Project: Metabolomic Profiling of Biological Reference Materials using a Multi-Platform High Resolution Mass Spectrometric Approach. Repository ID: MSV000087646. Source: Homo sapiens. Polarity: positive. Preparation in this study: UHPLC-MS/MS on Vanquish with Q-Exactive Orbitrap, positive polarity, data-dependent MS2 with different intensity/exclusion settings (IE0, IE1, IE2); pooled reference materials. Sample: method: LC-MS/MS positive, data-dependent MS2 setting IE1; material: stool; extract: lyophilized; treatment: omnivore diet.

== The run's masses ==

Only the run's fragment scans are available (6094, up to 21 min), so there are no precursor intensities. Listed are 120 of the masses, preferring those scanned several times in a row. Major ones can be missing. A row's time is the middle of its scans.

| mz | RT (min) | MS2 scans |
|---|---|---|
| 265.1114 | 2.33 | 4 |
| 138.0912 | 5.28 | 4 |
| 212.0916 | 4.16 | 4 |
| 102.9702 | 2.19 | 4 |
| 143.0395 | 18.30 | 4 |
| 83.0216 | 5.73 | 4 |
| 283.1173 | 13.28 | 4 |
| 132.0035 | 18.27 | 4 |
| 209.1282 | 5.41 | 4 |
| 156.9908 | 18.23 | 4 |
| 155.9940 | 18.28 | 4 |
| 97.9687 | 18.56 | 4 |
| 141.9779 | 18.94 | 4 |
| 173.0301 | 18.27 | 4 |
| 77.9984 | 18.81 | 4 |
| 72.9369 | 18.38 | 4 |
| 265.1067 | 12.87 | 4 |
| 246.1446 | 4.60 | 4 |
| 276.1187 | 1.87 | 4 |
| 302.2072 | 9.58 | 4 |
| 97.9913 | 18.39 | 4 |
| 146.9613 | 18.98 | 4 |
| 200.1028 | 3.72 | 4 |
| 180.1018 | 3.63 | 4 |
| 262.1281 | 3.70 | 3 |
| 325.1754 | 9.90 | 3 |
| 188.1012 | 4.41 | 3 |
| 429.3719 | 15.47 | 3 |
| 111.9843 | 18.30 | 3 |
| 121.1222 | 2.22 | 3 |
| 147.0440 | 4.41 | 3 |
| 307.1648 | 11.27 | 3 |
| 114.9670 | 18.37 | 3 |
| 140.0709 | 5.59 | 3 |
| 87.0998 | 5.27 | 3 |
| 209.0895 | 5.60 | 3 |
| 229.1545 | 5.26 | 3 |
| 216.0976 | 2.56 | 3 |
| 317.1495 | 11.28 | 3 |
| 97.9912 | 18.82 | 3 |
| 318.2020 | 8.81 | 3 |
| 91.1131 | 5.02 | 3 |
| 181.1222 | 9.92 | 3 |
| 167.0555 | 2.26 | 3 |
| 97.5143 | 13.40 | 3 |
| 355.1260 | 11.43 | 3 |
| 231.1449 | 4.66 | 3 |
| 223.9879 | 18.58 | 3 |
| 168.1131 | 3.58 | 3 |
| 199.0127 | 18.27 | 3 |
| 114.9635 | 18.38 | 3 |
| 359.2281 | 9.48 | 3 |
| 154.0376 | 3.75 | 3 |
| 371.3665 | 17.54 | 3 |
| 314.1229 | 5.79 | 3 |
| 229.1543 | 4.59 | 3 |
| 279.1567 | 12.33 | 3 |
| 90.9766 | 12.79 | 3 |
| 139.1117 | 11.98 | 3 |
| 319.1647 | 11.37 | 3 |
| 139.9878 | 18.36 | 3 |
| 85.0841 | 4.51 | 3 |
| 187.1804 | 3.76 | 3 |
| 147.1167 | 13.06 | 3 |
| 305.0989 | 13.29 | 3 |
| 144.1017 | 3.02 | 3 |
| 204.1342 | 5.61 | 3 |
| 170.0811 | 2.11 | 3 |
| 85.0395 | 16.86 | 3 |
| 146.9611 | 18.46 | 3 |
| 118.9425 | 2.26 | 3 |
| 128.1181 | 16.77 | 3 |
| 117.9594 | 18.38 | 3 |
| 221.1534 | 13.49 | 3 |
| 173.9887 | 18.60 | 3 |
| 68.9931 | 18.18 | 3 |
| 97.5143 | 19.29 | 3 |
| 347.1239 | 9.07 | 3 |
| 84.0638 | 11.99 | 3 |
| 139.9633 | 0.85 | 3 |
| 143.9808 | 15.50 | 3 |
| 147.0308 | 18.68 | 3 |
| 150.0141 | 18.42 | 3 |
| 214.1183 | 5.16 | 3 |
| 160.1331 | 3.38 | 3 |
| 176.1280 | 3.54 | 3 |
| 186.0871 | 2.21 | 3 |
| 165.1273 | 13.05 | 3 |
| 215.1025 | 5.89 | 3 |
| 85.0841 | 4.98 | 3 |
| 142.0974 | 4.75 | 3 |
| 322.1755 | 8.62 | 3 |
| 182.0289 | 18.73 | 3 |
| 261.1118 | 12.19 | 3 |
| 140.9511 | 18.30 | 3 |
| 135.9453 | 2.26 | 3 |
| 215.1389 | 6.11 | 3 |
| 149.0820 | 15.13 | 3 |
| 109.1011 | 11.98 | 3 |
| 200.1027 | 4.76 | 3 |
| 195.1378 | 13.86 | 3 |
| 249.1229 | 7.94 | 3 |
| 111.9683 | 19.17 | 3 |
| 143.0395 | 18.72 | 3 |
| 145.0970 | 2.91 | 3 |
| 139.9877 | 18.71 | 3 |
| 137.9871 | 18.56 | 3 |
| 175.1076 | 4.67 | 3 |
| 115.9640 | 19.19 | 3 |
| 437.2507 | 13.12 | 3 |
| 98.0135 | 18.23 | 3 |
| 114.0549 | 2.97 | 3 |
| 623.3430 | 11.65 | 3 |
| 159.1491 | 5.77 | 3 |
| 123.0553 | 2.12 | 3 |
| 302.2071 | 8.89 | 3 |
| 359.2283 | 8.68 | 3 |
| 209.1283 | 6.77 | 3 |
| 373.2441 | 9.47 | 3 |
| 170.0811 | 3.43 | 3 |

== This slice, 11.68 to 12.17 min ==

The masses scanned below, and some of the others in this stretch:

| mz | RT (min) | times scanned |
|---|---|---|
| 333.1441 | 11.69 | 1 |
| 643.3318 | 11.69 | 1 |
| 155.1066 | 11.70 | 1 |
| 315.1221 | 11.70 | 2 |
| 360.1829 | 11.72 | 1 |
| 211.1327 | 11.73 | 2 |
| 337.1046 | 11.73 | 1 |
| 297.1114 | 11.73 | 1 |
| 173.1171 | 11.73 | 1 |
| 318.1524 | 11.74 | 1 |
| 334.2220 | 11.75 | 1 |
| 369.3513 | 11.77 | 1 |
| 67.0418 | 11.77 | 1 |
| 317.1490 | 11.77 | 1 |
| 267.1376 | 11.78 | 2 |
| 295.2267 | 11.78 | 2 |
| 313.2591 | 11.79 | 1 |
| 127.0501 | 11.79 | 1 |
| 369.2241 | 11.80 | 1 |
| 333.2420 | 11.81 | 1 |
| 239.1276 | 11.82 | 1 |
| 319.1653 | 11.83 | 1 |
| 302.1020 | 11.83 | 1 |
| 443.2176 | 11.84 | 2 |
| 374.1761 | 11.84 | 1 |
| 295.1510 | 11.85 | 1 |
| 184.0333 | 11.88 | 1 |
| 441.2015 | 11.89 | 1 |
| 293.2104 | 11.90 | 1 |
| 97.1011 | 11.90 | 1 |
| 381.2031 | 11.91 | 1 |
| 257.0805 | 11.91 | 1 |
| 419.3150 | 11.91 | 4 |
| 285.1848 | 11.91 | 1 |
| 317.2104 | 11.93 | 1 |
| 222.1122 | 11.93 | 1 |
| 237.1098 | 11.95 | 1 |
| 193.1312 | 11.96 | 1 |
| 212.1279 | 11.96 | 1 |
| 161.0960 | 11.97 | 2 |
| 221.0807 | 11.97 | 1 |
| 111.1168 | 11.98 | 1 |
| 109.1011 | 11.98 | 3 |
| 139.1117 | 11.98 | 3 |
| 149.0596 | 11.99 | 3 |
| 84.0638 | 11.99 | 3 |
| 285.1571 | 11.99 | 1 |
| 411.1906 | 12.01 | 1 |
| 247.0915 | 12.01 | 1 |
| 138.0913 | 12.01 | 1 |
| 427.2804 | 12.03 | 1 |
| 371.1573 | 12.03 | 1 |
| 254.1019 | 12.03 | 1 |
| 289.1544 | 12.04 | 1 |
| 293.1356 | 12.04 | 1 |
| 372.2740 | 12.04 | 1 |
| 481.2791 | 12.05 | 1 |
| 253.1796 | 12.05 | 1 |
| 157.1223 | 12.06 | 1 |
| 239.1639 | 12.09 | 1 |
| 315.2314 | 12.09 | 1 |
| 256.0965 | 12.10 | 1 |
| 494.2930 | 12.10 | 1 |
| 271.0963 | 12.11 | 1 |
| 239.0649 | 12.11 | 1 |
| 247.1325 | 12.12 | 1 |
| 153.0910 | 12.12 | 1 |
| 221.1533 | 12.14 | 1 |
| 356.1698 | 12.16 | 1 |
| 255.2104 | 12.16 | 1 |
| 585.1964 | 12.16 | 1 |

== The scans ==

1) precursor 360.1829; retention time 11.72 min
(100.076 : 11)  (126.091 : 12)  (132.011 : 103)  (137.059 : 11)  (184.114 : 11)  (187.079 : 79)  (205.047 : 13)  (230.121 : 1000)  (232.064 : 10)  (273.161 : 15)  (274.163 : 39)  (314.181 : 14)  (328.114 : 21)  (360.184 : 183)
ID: Ranked ion formulas (unconfirmed): C17H30NO5S+ 0.73. If right, neutral C17H29NO5S, [M+H]+.

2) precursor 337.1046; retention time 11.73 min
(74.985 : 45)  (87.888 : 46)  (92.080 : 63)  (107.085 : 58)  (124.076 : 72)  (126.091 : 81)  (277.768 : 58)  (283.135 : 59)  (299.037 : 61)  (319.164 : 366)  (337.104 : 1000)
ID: The ion is C18H18NaO5+. This ion alone may not settle the call.

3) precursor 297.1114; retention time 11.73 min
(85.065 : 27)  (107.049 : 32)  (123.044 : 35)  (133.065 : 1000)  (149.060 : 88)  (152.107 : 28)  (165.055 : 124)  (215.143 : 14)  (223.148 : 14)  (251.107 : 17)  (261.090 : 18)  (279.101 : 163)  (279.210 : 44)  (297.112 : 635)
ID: Precursor loses H2O to 279.101. The ion is C18H17O4+. (p = 1.00).
Chance of each structure for C18H18O5 [M+H-H2O]+:
- 4-Hydroxyenterolactone, O=C1OCC(Cc2cccc(O)c2)C1Cc1ccc(O)c(O)c1: 0.24
- 5-Hydroxyenterolactone, O=C1OCC(Cc2cccc(O)c2)C1Cc1cc(O)cc(O)c1: 0.20
- 6-Hydroxyenterolactone, O=C1OCC(Cc2cccc(O)c2)C1Cc1cc(O)ccc1O: 0.09
- 2-Hydroxyenterolactone, O=C1OCC(Cc2cccc(O)c2)C1Cc1cccc(O)c1O: 0.04
- other: 0.43

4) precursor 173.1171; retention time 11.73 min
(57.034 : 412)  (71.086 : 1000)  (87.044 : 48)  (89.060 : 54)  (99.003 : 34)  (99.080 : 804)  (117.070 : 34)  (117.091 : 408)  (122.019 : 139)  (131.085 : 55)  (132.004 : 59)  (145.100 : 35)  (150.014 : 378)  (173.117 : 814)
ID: The ion is C9H17O3+. (p = 1.00).
Chance of each structure:
- [(2R)-2,3-dihydroxypropyl] hexanoate, CCCCCC(=O)OCC(O)CO as [M+H-H2O]+: 0.28
- oxiran-2-ylmethyl hexanoate, CCCCCC(=O)OCC1CO1 as [M+H]+: 0.07
- other: 0.65

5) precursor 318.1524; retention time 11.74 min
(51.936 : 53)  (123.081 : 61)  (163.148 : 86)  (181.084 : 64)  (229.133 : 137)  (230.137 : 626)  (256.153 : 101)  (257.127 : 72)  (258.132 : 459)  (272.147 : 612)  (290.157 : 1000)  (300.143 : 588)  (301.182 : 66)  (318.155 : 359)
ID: Precursor loses CO to 290.157, CH2O2 to 272.147, C2H4O2 to 258.132. Fragments with one fitting formula: 163.148 C12H19+, 123.081 C8H11O+. Ranked ion formulas (unconfirmed): C12H25NNaO7+ 0.74. If right, neutral C12H25NO7, [M+Na]+.

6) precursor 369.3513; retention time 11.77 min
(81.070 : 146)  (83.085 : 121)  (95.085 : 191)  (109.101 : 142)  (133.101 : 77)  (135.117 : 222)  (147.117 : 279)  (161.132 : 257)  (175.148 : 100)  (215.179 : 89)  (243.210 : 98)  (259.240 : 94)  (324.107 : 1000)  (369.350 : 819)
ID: The ion is C27H45+. (p = 0.91)

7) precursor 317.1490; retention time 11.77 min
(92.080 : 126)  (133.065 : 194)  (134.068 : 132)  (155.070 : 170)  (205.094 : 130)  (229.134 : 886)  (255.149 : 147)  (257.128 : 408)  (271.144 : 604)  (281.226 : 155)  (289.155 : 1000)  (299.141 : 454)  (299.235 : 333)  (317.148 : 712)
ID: Precursor loses CO to 289.155, CH2O2 to 271.144, C2H4O2 to 257.128. C17H21N2O4+; most likely C17H20N2O4 as [M+H]+. No structure assigned. (p = 0.84)

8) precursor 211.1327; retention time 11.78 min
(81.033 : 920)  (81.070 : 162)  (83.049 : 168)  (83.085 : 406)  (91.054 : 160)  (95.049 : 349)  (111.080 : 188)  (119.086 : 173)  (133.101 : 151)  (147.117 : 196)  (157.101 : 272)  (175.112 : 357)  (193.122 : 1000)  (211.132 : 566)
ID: The ion is C12H19O3+. (p = 1.00).
Chance of each structure for C12H18O3 [M+H]+:
- 2-furan-octanoic acid, O=C(O)CCCCCCCc1ccco1: 0.29
- other: 0.71

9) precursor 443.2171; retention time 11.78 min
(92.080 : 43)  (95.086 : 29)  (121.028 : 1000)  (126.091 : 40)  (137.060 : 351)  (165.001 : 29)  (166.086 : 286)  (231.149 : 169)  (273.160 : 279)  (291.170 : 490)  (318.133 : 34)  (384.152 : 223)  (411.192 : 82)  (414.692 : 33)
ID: Ion formula probably C24H31N2O6+. (p = 0.78)

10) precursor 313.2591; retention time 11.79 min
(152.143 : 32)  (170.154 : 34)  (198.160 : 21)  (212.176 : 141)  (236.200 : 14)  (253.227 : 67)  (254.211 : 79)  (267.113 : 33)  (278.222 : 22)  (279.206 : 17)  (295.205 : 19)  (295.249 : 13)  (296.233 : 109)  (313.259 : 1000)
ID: C16H33N4O2+; most likely C16H32N4O2 as [M+H]+. No structure assigned. (p = 0.92)

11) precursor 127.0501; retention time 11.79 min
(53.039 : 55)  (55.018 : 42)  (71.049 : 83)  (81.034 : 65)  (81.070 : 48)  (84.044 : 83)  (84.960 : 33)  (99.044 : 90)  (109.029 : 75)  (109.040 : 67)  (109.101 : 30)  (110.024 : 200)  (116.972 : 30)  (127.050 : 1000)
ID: Precursor loses NH3 to 110.024, H2O to 109.040, HNCO to 84.044. [M+H]+ of C5H6N2O2, probably Thymine, Cc1cnc(O)nc1O. (p = 0.86). Class: Diazines.
Chance of each structure for C5H6N2O2 [M+H]+:
- Thymine, Cc1cnc(O)nc1O: 0.86
- other: 0.14

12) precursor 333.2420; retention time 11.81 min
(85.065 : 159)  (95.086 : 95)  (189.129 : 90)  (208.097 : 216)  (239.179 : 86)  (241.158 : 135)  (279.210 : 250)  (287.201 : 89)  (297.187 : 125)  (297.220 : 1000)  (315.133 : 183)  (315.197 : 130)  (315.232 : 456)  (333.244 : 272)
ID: Precursor loses H2O to 315.232, 2 H2O to 297.220, 3 H2O to 279.210. C21H33O3+; most likely C21H32O3 as [M+H]+. No structure assigned. (p = 0.86)

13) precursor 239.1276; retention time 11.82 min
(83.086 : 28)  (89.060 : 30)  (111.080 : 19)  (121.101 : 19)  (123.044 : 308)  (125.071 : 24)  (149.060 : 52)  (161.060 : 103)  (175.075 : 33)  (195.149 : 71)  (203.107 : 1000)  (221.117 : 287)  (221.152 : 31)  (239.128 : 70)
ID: C13H19O4+; most likely C13H18O4 as [M+H]+. No structure assigned. (p = 0.92).
Chance of each structure for C13H18O4 [M+H]+:
- 7-(3,5-dihydroxyphenyl)heptanoic acid, O=C(O)CCCCCCc1cc(O)cc(O)c1 (in silico): 0.19
- other: 0.81

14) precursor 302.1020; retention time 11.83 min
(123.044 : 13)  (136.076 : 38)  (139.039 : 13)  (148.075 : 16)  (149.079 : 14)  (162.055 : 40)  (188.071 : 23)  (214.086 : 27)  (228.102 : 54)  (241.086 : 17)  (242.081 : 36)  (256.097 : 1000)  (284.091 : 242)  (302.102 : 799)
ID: The ion is C16H16NO5+. (p = 0.99)

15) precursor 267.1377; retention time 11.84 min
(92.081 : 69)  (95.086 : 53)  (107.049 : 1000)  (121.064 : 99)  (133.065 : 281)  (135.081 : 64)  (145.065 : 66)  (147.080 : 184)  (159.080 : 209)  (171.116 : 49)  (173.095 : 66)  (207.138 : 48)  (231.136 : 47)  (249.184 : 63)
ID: The ion is C18H19O2+. (p = 1.00)

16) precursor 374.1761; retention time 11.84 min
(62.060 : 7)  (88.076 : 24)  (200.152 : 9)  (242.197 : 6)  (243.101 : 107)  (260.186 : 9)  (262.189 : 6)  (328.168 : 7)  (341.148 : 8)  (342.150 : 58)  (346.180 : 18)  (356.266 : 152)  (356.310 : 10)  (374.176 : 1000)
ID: Precursor loses CO to 346.180, CH4O to 342.150. Fragments with one fitting formula: 88.076 C4H10NO+.

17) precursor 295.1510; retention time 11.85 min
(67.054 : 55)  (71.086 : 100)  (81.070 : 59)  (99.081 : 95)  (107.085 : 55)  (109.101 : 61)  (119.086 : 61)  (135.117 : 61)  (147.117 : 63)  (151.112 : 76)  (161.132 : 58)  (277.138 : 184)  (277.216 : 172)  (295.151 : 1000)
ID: Fragments with one fitting formula: 151.112 C10H15O+, 135.117 C10H15+, 119.086 C9H11+, 99.081 C6H11O+, 71.086 C5H11+.

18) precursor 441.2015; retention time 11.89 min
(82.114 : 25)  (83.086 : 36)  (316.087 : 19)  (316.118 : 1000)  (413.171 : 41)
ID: Ranked ion formulas (unconfirmed): C24H29N2O6+ 0.69. If right, neutral C24H28N2O6, [M+H]+.

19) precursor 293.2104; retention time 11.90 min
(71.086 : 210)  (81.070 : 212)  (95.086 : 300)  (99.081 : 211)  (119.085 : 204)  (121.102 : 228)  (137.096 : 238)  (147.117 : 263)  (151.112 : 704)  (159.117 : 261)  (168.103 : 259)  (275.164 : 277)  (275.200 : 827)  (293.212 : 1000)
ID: The ion is C18H29O3+. (p = 1.00)

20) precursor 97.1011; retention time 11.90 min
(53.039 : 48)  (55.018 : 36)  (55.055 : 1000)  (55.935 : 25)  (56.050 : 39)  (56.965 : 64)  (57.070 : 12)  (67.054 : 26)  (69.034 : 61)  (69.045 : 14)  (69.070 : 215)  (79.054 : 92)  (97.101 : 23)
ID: Precursor loses C2H4 to 69.070, C3H6 to 55.055. The ion is C7H13+. A better scan would help confirm this. (p = 0.97)

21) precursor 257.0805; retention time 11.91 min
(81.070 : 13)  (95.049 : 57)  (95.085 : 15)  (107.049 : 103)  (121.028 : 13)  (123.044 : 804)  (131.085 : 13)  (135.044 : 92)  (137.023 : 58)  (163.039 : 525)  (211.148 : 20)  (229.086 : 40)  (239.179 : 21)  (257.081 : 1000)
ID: [M+H]+, C15H12O4, O=C1c2ccc(O)cc2OCC1c1ccc(O)cc1, Dihydrodaidzein [level 2]. Class: Isoflavonoids.

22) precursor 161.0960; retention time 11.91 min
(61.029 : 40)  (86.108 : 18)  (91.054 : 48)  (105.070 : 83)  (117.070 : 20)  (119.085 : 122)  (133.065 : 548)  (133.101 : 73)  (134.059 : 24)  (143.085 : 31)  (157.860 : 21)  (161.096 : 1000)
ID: The ion is C11H13O+. (p = 1.00)

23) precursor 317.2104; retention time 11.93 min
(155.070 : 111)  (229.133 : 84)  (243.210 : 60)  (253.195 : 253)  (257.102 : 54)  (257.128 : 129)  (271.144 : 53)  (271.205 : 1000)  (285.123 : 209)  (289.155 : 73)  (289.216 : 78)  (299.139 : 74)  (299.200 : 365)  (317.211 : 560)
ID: The ion is C20H29O3+. (p = 1.00)

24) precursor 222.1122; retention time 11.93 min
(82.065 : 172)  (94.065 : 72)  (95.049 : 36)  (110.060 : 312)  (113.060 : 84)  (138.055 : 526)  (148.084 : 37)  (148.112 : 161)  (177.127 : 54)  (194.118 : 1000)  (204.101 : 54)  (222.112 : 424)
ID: C12H16NO3+; most likely C12H15NO3 as [M+H]+. No structure assigned. (p = 0.80).
Chance of each structure for C12H15NO3 [M+H]+:
- CCC(C)C1C(=O)OCc2ccc(C=O)n21: 0.42
- Cc1ccc(C=O)n1C1C(=O)OC(C)C1C (in silico): 0.03
- other: 0.55

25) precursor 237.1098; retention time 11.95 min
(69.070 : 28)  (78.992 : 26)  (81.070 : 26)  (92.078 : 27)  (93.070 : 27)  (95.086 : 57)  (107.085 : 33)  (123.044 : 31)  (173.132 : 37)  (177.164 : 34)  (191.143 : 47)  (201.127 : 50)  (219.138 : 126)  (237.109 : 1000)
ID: Ion formula probably C11H18NaO4+. The call may need more than this one scan.

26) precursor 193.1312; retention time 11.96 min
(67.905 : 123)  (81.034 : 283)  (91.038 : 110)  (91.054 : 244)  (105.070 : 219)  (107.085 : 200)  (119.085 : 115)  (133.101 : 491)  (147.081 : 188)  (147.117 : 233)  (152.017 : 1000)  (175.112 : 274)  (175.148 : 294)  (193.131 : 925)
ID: The ion is C9H18N2NaO+. This ion alone may not settle the call.

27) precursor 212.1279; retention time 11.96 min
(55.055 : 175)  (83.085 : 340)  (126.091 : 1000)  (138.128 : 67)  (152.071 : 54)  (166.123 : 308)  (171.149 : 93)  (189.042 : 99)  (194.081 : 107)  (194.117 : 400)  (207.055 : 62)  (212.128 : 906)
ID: C11H18NO3+; most likely C11H17NO3 as [M+H]+. No structure assigned. (p = 0.83)

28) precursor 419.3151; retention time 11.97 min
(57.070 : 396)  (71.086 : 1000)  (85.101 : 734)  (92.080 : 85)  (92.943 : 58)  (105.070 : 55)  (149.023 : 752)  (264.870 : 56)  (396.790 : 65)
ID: C26H43O4+; most likely C26H42O4 as [M+H]+. No structure assigned. (p = 0.97) Class: Benzene and substituted derivatives.

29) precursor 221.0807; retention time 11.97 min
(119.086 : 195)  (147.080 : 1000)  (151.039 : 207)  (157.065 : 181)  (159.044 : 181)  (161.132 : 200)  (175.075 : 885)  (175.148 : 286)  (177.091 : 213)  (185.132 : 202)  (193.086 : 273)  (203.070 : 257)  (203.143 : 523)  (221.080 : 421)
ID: The ion is C12H13O4+. (p = 1.00)

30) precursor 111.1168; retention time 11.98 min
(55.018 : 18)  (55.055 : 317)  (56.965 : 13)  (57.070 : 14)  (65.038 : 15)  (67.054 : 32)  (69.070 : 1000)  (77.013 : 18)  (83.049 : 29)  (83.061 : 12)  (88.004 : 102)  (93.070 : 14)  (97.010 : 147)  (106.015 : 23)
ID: The ion is C8H15+. May be an in-source fragment. (p = 0.91)

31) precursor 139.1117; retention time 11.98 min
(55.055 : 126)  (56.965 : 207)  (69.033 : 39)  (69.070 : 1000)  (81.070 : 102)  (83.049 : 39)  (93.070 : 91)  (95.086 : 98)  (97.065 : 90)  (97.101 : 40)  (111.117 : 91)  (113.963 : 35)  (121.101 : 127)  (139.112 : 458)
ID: The ion is C9H15O+. (p = 1.00)

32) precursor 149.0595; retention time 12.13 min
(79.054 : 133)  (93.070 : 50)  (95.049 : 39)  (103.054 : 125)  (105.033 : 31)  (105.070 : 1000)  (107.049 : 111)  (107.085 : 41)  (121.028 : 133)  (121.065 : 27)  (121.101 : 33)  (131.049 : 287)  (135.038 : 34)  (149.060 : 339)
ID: The ion is C9H9O2+. (p = 1.00)

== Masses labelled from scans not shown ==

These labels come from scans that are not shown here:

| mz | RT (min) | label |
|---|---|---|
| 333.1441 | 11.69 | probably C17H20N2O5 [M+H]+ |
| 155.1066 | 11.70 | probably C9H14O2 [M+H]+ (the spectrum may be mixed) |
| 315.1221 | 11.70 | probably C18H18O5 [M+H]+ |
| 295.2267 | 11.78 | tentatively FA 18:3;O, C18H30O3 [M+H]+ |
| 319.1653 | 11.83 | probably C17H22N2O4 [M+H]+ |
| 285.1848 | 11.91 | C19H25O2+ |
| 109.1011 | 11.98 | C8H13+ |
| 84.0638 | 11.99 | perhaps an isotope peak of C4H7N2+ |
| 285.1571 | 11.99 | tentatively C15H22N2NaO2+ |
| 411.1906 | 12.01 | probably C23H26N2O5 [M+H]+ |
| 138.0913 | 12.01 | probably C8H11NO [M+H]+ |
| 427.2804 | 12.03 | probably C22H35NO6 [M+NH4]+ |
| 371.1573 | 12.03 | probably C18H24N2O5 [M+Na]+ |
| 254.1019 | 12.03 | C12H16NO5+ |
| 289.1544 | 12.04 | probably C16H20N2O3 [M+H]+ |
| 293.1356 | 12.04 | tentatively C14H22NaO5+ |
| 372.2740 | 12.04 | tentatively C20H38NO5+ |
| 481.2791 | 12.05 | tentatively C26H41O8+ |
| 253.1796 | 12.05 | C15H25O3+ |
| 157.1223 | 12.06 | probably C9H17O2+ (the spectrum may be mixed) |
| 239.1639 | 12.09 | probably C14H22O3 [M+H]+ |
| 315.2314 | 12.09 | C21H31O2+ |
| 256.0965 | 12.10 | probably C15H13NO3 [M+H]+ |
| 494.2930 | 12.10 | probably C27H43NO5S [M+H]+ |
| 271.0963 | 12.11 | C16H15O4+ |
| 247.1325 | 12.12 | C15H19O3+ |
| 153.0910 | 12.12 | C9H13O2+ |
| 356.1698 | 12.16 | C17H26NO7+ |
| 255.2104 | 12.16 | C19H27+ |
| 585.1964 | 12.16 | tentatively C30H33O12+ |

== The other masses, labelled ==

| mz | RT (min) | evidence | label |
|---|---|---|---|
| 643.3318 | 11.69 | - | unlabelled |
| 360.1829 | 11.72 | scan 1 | unlabelled |
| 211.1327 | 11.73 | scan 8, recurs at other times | C12H19O3+ (perhaps background, or a peak's tail) |
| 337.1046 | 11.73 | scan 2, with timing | probably [M+Na]+ of the molecule that gives 315.1221 (C18H18O5) |
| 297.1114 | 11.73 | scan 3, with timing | probably [M+H-H2O]+ of the molecule that gives 315.1221 (C18H18O5) |
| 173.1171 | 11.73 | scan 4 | C9H17O3+ |
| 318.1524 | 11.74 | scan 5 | unlabelled |
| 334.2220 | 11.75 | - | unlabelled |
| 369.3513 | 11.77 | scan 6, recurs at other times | C27H45+ (perhaps background, or a peak's tail) |
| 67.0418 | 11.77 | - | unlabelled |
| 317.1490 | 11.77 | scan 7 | probably C17H20N2O4 [M+H]+ |
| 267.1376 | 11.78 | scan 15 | C18H19O2+ |
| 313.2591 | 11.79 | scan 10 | probably C16H32N4O2 [M+H]+ |
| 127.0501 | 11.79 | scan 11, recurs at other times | likely Thymine, C5H6N2O2 [M+H]+ (perhaps background, or a peak's tail) |
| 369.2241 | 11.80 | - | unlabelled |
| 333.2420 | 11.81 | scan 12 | probably C21H32O3 [M+H]+ |
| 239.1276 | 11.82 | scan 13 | probably C13H18O4 [M+H]+ |
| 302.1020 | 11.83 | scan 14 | C16H16NO5+ |
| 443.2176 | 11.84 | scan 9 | tentatively C24H31N2O6+ |
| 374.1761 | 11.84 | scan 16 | unlabelled |
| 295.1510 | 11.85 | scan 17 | unlabelled |
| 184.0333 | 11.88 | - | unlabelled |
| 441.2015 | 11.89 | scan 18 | unlabelled |
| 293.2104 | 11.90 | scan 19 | C18H29O3+ |
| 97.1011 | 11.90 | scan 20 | probably C7H13+ |
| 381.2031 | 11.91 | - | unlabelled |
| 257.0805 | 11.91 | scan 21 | putatively Dihydrodaidzein, C15H12O4 [M+H]+ |
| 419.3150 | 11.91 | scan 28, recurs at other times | probably C26H42O4 [M+H]+ (perhaps background, or a peak's tail) |
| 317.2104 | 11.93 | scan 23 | C20H29O3+ |
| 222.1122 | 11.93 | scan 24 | probably C12H15NO3 [M+H]+ |
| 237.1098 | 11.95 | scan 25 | tentatively C11H18NaO4+ |
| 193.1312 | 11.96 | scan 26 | probably C9H18N2NaO+ |
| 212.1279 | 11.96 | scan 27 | probably C11H17NO3 [M+H]+ |
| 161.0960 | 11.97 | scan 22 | C11H13O+ |
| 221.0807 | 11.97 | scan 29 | C12H13O4+ |
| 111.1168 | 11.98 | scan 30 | probably C8H15+ |
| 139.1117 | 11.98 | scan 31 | C9H15O+ |
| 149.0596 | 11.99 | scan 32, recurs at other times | C9H9O2+ (perhaps background, or a peak's tail) |
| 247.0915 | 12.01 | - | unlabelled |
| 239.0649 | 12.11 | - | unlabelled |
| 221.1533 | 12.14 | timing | probably [M+H-H2O]+ of the molecule that gives 239.1639 (C14H22O3) |

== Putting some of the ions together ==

- At 11.70 min, 3 masses probably come from one molecule, C18H18O5: 315.1221 [M+H]+, 337.1046 [M+Na]+ and 297.1114 [M+H-H2O]+.
- At 12.09 min, 2 masses probably come from one molecule, C14H22O3: 239.1639 [M+H]+ and 221.1533 [M+H-H2O]+.